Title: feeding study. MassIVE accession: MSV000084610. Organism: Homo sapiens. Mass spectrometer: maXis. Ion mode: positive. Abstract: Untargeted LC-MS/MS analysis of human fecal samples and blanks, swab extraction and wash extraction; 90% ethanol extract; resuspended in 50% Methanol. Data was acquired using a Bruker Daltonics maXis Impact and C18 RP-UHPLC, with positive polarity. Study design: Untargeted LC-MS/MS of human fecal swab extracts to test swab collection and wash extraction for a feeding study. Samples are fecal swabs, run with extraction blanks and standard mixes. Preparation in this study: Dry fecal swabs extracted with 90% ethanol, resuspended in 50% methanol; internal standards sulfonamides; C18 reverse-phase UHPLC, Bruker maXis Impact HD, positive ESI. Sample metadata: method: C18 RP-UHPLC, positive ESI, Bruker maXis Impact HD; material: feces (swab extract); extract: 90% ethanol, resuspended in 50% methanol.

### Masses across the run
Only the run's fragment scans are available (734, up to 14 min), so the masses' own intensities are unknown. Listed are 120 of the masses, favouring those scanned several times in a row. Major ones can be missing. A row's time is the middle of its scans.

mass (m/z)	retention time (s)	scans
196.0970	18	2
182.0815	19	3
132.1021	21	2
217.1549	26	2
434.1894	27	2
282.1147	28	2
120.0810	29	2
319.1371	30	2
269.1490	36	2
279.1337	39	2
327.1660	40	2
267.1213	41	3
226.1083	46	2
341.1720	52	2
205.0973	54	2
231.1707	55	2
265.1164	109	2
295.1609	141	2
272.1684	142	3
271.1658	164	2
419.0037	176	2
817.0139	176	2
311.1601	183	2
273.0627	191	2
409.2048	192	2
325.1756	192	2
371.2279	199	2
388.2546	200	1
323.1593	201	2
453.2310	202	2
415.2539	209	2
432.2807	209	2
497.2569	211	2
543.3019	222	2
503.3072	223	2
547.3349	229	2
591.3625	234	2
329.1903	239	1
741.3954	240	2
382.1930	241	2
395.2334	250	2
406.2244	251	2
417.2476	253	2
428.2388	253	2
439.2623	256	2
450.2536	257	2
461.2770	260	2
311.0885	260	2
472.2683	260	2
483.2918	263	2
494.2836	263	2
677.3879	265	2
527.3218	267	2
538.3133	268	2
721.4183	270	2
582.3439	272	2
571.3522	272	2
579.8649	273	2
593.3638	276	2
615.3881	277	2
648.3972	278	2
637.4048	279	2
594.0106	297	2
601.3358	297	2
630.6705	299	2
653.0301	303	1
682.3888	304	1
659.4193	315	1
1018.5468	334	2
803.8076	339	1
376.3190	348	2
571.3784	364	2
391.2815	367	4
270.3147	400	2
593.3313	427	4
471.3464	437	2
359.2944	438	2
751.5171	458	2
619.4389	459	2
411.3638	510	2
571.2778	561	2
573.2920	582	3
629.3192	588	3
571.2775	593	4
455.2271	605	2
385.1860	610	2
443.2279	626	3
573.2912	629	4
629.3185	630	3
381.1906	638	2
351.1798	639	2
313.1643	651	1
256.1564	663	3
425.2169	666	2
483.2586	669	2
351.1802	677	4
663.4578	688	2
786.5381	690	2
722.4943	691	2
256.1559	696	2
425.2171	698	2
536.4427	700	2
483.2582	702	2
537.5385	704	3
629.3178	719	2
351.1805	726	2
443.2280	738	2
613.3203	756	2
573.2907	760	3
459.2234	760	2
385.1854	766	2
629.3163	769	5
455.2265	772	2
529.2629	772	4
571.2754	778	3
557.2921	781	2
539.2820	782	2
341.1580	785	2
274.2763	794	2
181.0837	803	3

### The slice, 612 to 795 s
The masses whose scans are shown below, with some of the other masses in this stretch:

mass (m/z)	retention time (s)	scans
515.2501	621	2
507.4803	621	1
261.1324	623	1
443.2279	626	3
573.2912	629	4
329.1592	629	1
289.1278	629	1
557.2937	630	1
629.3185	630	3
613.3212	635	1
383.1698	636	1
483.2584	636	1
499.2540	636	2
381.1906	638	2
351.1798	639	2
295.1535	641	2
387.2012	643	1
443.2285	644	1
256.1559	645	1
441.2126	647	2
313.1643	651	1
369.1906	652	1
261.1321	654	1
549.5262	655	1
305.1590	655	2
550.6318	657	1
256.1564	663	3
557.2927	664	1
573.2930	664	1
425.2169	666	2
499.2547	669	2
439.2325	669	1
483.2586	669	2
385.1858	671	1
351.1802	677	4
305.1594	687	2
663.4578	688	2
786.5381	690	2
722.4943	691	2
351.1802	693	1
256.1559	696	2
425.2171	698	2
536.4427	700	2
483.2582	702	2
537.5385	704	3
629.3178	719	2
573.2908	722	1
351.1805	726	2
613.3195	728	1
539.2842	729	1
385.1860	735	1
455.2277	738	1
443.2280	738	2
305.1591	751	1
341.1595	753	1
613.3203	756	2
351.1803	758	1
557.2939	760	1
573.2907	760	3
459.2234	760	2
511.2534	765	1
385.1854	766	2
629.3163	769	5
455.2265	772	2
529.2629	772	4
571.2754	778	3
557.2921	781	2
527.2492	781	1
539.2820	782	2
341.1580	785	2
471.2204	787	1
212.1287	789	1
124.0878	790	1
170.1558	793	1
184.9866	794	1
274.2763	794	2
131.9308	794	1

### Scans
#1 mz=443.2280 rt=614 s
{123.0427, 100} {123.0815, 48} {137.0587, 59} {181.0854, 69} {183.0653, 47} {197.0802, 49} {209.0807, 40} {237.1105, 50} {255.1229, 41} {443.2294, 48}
Best ion formula, uncertain: C20H36NaO9+. This scan alone may not settle the call. (p = 0.71).
Peak formulas, by exact mass:
123.0815 C8H11O+
443.2294 C20H36NaO9+ (precursor)

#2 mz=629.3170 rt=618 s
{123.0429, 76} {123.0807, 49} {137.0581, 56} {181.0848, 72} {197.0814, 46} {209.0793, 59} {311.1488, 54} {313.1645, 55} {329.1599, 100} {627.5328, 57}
Candidate ion formulas, none certain: C31H49O13+ 0.15.

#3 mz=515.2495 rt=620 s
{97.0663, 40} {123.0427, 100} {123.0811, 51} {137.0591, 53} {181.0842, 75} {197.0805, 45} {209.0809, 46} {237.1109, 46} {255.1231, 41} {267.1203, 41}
Candidate ion formulas, none certain: C25H39O11+ 0.23.

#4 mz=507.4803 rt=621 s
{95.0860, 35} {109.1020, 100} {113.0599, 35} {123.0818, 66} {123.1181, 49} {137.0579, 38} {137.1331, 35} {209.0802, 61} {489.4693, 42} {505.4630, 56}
Precursor loses H2O to 489.4693. Small ions: 123.1181 C9H15+, 109.1020 C8H13+.

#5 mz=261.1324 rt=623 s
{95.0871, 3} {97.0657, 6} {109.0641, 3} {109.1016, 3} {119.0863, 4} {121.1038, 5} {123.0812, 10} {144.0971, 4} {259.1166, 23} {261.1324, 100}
Candidate ion formulas, none certain: C12H21O6+ 0.55; C16H21OS+ 0.15. The first would be C12H20O6 as [M+H]+. Under C12H21O6+: assigned product ions: 123.0812 C8H11O+, 119.0863 C9H11+, 109.1016 C8H13+, 109.0641 C7H9O+, 97.0657 C6H9O+, 95.0871 C7H11+.

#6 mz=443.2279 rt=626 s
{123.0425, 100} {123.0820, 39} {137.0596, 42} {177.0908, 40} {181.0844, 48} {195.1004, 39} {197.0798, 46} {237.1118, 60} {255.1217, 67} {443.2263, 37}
Best ion formula, uncertain: C20H36NaO9+. This scan alone may not settle the call. (p = 0.72).
Peak formulas, by exact mass:
123.0820 C8H11O+
137.0596 C8H9O2+
443.2263 C20H36NaO9+ (precursor)

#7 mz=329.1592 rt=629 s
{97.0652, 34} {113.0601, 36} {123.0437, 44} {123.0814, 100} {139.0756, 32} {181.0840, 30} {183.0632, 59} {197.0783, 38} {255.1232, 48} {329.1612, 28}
Candidate ion formulas, none certain: C17H21N4O3+ 0.08.

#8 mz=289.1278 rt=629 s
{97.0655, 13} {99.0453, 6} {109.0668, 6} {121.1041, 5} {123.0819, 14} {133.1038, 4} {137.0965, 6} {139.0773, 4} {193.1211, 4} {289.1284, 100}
Precursor loses C6H12O6 to 109.0668. Small ions: 109.0668 C7H9O+.

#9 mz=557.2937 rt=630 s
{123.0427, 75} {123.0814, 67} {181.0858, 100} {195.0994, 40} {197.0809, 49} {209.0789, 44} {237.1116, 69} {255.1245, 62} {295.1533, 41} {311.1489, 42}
Candidate ion formulas, none certain: C28H45O11+ 0.27.

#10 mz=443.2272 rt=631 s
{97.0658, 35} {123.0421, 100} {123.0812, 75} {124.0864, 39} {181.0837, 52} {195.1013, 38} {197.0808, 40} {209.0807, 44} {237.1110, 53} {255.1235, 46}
Best ion formula, uncertain: C20H36NaO9+. This scan alone may not settle the call. (p = 0.72).
Peak formulas, by exact mass:
97.0658 C6H9O+
123.0421 C5H8NaO2+
123.0812 C8H11O+
181.0837 C8H14NaO3+

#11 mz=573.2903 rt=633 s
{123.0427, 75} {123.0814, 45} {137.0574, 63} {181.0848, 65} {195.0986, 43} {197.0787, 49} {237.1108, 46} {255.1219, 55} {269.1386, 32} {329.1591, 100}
Candidate ion formulas, none certain: C26H46NaO12+ 0.09.

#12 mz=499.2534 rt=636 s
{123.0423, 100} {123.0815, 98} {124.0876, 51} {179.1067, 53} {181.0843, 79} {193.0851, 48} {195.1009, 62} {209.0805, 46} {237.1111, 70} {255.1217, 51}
Best ion formula, uncertain: C23H40NaO10+. (p = 0.56).
Peak formulas, by exact mass:
123.0423 C5H8NaO2+
123.0815 C8H11O+

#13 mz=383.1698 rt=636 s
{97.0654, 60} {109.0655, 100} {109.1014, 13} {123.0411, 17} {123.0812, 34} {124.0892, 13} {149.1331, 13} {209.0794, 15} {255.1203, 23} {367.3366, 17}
Candidate ion formulas, none certain: C20H23N4O4+ 0.12.

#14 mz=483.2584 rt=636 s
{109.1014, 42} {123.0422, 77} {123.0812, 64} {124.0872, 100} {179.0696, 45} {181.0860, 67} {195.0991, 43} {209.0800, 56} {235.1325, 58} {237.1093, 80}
Candidate ion formulas, none certain: C23H40NaO9+ 0.09.

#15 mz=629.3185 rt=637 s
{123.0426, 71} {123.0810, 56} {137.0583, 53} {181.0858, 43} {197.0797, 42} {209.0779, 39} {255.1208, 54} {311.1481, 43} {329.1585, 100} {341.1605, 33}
Candidate ion formulas, none certain: C31H49O13+ 0.24.

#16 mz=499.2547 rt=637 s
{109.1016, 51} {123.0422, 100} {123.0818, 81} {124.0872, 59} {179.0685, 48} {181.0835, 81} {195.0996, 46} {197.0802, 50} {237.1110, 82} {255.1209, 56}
Unknown.

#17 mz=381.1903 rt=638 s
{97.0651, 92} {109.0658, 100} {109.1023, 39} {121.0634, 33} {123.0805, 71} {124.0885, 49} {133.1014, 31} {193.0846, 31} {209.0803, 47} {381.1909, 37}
Candidate ion formulas, none certain: C20H29O7+ 0.56. The first would be C20H28O7 as [M+H]+. Under C20H29O7+: peaks explained: 209.0803 C11H13O4+, 193.0846 C11H13O3+, 133.1014 C10H13+, 123.0805 C8H11O+, 121.0634 C8H9O+, 109.1023 C8H13+, 109.0658 C7H9O+, 97.0651 C6H9O+.

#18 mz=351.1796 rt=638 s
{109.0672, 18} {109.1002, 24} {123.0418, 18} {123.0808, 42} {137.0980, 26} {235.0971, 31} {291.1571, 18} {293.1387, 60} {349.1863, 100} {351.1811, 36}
Best ion formula, uncertain: C17H28NaO6+. This scan alone may not settle the call. (p = 0.73).
Peak formulas, by exact mass:
123.0418 C5H8NaO2+
123.0808 C8H11O+
137.0980 C9H13O+
235.0971 C11H16NaO4+
291.1571 C15H24NaO4+ loss of C2H4O2
351.1811 C17H28NaO6+ (precursor)

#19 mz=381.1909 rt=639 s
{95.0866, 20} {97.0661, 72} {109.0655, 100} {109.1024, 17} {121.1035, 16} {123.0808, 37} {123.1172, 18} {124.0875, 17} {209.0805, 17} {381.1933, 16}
Small ions: 109.1024 C8H13+, 95.0866 C7H11+.

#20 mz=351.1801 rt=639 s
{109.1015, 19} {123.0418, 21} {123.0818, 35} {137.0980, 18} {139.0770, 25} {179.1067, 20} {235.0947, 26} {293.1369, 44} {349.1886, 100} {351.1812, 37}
Best ion formula, uncertain: C17H28NaO6+. This scan alone may not settle the call. (p = 0.71).
Peak formulas, by exact mass:
109.1015 C8H13+
123.0418 C5H8NaO2+
123.0818 C8H11O+
137.0980 C9H13O+
139.0770 C8H11O2+
235.0947 C11H16NaO4+
351.1812 C17H28NaO6+ (precursor)

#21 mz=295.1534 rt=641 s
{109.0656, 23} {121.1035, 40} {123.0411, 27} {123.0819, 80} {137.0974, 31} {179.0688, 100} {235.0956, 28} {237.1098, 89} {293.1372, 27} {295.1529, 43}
Best ion formula, uncertain: C14H24NaO5+. This scan alone may not settle the call. (p = 0.66).
Peak formulas, by exact mass:
109.0656 C7H9O+
123.0411 C5H8NaO2+
123.0819 C8H11O+
137.0974 C9H13O+
179.0688 C8H12NaO3+
235.0956 C11H16NaO4+ loss of C3H8O
295.1529 C14H24NaO5+ (precursor)

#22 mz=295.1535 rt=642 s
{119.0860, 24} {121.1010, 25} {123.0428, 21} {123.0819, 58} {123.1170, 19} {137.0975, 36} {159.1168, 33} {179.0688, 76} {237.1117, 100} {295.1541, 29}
Best ion formula, uncertain: C14H24NaO5+. This scan alone may not settle the call. (p = 0.70).
Peak formulas, by exact mass:
119.0860 C9H11+
121.1010 C9H13+
123.0819 C8H11O+
123.1170 C9H15+
137.0975 C9H13O+
159.1168 C12H15+
179.0688 C8H12NaO3+
295.1541 C14H24NaO5+ (precursor)

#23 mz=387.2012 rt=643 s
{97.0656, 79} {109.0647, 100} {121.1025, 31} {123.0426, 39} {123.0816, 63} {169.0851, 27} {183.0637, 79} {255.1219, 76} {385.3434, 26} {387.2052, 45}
Best ion formula, uncertain: C17H32NaO8+. Another ion of the same compound would help confirm this. (p = 0.51).
Peak formulas, by exact mass:
97.0656 C6H9O+
109.0647 C7H9O+
121.1025 C9H13+
123.0816 C8H11O+
255.1219 C11H20NaO5+

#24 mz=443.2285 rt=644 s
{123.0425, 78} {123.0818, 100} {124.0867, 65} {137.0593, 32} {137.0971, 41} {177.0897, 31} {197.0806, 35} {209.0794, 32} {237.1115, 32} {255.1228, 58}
Best ion formula, uncertain: C20H36NaO9+. This scan alone may not settle the call. (p = 0.64).
Peak formulas, by exact mass:
123.0818 C8H11O+
137.0971 C9H13O+

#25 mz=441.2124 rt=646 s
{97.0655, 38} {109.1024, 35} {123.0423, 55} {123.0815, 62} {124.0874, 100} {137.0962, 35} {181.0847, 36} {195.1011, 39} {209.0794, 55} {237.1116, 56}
Small ions: 109.1024 C8H13+. Candidate ion formulas, none certain: C23H29N4O5+ 0.09.

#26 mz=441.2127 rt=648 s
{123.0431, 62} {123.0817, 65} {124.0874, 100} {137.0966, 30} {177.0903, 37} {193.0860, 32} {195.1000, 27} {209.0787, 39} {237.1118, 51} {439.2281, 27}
Candidate ion formulas, none certain: C23H29N4O5+ 0.09.

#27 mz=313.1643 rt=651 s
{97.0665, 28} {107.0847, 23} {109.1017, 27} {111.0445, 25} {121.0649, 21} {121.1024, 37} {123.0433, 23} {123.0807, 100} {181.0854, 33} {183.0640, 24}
Best ion formula, uncertain: C14H26NaO6+. Another ion of the same compound would help confirm this. (p = 0.53).
Peak formulas, by exact mass:
97.0665 C6H9O+
109.1017 C8H13+
111.0445 C6H7O2+
121.0649 C8H9O+
121.1024 C9H13+
123.0807 C8H11O+
181.0854 C8H14NaO3+
183.0640 C7H12NaO4+

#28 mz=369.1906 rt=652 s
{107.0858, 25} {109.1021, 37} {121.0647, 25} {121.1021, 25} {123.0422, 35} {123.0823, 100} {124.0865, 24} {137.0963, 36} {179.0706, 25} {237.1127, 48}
Best ion formula, uncertain: C17H30NaO7+. This scan alone may not settle the call. (p = 0.57).
Peak formulas, by exact mass:
107.0858 C8H11+
109.1021 C8H13+
121.0647 C8H9O+
121.1021 C9H13+
123.0422 C5H8NaO2+
123.0823 C8H11O+
137.0963 C9H13O+
179.0706 C10H11O3+
237.1127 C11H18NaO4+

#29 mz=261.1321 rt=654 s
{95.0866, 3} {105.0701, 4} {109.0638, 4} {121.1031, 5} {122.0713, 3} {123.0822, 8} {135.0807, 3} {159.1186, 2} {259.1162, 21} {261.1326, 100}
Best ion formula, uncertain: C12H21O6+. This scan alone may not settle the call. (p = 0.73).
Peak formulas, by exact mass:
95.0866 C7H11+
105.0701 C8H9+
109.0638 C7H9O+
121.1031 C9H13+
123.0822 C8H11O+
135.0807 C9H11O+
261.1326 C12H21O6+ (precursor)

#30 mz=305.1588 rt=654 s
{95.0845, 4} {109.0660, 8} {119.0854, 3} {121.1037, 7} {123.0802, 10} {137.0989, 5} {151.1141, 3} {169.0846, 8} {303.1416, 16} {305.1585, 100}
No annotation.

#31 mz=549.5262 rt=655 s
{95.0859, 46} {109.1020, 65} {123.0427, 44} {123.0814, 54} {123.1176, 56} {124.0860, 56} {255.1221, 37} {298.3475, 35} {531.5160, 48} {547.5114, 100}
Precursor loses H2O to 531.5160. Candidate ion formulas, none certain: C36H69O3+ 0.83. Under C36H69O3+: assigned ions: 531.5160 C36H67O2+, 123.1176 C9H15+, 123.0814 C8H11O+, 123.0427 C7H7O2+, 109.1020 C8H13+, 95.0859 C7H11+.

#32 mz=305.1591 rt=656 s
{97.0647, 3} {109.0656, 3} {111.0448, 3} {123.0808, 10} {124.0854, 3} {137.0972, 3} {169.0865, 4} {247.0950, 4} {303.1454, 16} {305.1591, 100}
Best ion formula, uncertain: C14H25O7+. This spectrum alone may not be enough to confirm it. (p = 0.62).
Peak formulas, by exact mass:
97.0647 C6H9O+
109.0656 C7H9O+
111.0448 C6H7O2+
123.0808 C8H11O+
137.0972 C9H13O+
169.0865 C9H13O3+
305.1591 C14H25O7+ (precursor)

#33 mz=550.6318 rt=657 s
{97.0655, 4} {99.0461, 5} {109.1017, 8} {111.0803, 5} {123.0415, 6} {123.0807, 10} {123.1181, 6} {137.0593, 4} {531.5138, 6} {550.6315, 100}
Small ions: 123.1181 C9H15+, 99.0461 C5H7O2+.

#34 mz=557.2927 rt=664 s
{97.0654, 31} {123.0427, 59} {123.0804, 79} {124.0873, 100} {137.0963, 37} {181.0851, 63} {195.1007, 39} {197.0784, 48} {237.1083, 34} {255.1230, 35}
Candidate ion formulas, none certain: C26H46NaO11+ 0.14.

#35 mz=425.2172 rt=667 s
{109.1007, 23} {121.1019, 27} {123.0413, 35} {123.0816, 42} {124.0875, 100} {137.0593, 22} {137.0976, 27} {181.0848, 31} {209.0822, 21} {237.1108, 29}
Small ions: 121.1019 C9H13+. Candidate ion formulas, none certain: C23H29N4O4+ 0.11.

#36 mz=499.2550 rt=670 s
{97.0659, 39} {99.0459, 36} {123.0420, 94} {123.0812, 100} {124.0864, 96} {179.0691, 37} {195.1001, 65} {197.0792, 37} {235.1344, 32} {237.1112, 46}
Best ion formula, uncertain: C23H40NaO10+. (p = 0.56).
Peak formulas, by exact mass:
97.0659 C6H9O+
99.0459 C5H7O2+
123.0420 C5H8NaO2+
123.0812 C8H11O+
235.1344 C14H19O3+

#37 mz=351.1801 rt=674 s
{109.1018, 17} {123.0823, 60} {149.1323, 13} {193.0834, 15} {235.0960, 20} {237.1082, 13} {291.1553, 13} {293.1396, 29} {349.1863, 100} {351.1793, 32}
Best ion formula, uncertain: C17H28NaO6+. This scan alone may not settle the call. (p = 0.67).
Peak formulas, by exact mass:
109.1018 C8H13+
123.0823 C8H11O+
149.1323 C11H17+
193.0834 C9H14NaO3+
235.0960 C11H16NaO4+
237.1082 C11H18NaO4+
291.1553 C15H24NaO4+ loss of C2H4O2
351.1793 C17H28NaO6+ (precursor)

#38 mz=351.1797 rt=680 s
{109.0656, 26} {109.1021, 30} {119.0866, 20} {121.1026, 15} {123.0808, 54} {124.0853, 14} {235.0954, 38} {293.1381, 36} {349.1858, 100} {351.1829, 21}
Best ion formula, uncertain: C17H28NaO6+. This scan alone may not settle the call. (p = 0.66).
Peak formulas, by exact mass:
109.0656 C7H9O+
109.1021 C8H13+
119.0866 C9H11+
121.1026 C9H13+
123.0808 C8H11O+
235.0954 C11H16NaO4+

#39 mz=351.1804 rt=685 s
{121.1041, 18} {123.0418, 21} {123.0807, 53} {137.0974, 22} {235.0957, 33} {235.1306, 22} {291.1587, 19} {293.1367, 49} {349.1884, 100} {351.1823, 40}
Best ion formula, uncertain: C17H28NaO6+. This scan alone may not settle the call. (p = 0.56).
Peak formulas, by exact mass:
123.0418 C5H8NaO2+
123.0807 C8H11O+
137.0974 C9H13O+
235.0957 C11H16NaO4+
351.1823 C17H28NaO6+ (precursor)

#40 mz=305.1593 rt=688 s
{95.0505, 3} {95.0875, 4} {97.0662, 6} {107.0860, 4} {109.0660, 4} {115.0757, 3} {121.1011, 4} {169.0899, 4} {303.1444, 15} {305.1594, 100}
Candidate ion formulas, none certain: C14H25O7+ 0.54. The first would be C14H24O7 as [M+H]+. Under C14H25O7+: peaks explained: 121.1011 C9H13+, 115.0757 C6H11O2+, 109.0660 C7H9O+, 107.0860 C8H11+, 97.0662 C6H9O+, 95.0875 C7H11+, 95.0505 C6H7O+.

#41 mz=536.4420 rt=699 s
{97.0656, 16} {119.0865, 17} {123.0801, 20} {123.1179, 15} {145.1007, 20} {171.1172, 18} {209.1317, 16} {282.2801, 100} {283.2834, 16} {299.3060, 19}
Small ions: 123.1179 C9H15+.

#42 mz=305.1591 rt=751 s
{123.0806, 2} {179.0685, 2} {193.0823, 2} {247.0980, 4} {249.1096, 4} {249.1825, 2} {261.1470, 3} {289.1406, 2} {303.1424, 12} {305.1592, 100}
Candidate ion formulas, none certain: C15H21N4O3+ 0.09.

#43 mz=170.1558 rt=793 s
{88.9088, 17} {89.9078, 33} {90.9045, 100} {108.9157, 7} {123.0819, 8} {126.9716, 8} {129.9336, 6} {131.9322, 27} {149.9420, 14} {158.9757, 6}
Reads as inorganic or metal-containing ion. (p = 0.80)

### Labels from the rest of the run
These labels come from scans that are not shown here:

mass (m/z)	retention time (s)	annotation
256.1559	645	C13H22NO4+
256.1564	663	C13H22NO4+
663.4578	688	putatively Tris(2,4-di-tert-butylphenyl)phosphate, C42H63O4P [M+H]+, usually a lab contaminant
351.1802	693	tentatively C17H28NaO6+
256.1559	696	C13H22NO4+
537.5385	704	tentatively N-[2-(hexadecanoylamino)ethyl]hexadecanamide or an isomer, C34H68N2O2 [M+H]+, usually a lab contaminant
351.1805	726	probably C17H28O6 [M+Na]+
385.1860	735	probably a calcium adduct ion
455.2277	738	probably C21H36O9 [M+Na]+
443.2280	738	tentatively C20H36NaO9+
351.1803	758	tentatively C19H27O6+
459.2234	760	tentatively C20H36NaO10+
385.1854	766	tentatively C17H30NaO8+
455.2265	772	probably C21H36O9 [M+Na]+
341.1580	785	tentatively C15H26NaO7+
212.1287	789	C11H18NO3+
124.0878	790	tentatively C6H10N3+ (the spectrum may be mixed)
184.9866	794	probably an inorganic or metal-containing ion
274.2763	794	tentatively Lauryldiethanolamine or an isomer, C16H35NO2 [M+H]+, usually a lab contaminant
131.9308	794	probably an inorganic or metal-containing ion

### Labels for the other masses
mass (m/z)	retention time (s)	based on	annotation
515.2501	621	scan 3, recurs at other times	unlabelled (perhaps background, or a peak's tail)
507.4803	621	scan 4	unlabelled
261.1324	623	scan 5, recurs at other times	unlabelled (perhaps background, or a peak's tail)
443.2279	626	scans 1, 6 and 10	tentatively C20H36NaO9+
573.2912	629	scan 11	unlabelled
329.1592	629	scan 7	unlabelled
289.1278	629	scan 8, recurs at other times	unlabelled (perhaps background, or a peak's tail)
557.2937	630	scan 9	unlabelled
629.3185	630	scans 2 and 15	unlabelled
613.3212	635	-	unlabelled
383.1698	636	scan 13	unlabelled
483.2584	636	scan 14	unlabelled
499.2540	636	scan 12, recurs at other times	tentatively C23H40NaO10+ (perhaps background, or a peak's tail)
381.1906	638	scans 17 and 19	unlabelled
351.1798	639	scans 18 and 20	tentatively C17H28NaO6+
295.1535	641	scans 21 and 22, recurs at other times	tentatively C14H24NaO5+ (perhaps background, or a peak's tail)
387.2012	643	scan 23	tentatively C17H32NaO8+
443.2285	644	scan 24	tentatively C20H36NaO9+
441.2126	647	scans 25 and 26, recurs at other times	unlabelled (perhaps background, or a peak's tail)
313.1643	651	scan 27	tentatively C14H26NaO6+
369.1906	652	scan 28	tentatively C17H30NaO7+
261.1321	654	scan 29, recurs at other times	tentatively C12H21O6+ (perhaps background, or a peak's tail)
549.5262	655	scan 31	unlabelled
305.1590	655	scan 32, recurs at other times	tentatively C14H25O7+ (perhaps background, or a peak's tail)
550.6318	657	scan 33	unlabelled
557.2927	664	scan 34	unlabelled
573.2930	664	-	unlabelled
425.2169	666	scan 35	unlabelled
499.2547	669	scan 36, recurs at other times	tentatively C23H40NaO10+ (perhaps background, or a peak's tail)
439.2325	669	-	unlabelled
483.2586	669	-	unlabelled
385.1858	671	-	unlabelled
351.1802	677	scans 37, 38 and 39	tentatively C17H28NaO6+
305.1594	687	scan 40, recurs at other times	unlabelled (perhaps background, or a peak's tail)
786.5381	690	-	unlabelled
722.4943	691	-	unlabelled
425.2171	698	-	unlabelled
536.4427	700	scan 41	unlabelled
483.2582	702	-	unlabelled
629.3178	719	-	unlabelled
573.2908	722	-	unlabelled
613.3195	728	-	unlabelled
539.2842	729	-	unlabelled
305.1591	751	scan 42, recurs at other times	unlabelled (perhaps background, or a peak's tail)
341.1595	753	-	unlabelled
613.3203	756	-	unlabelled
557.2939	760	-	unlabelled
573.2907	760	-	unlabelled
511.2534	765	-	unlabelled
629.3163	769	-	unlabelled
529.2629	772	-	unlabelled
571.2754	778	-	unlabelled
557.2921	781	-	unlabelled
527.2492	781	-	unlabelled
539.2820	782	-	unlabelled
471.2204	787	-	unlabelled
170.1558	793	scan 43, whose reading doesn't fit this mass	unlabelled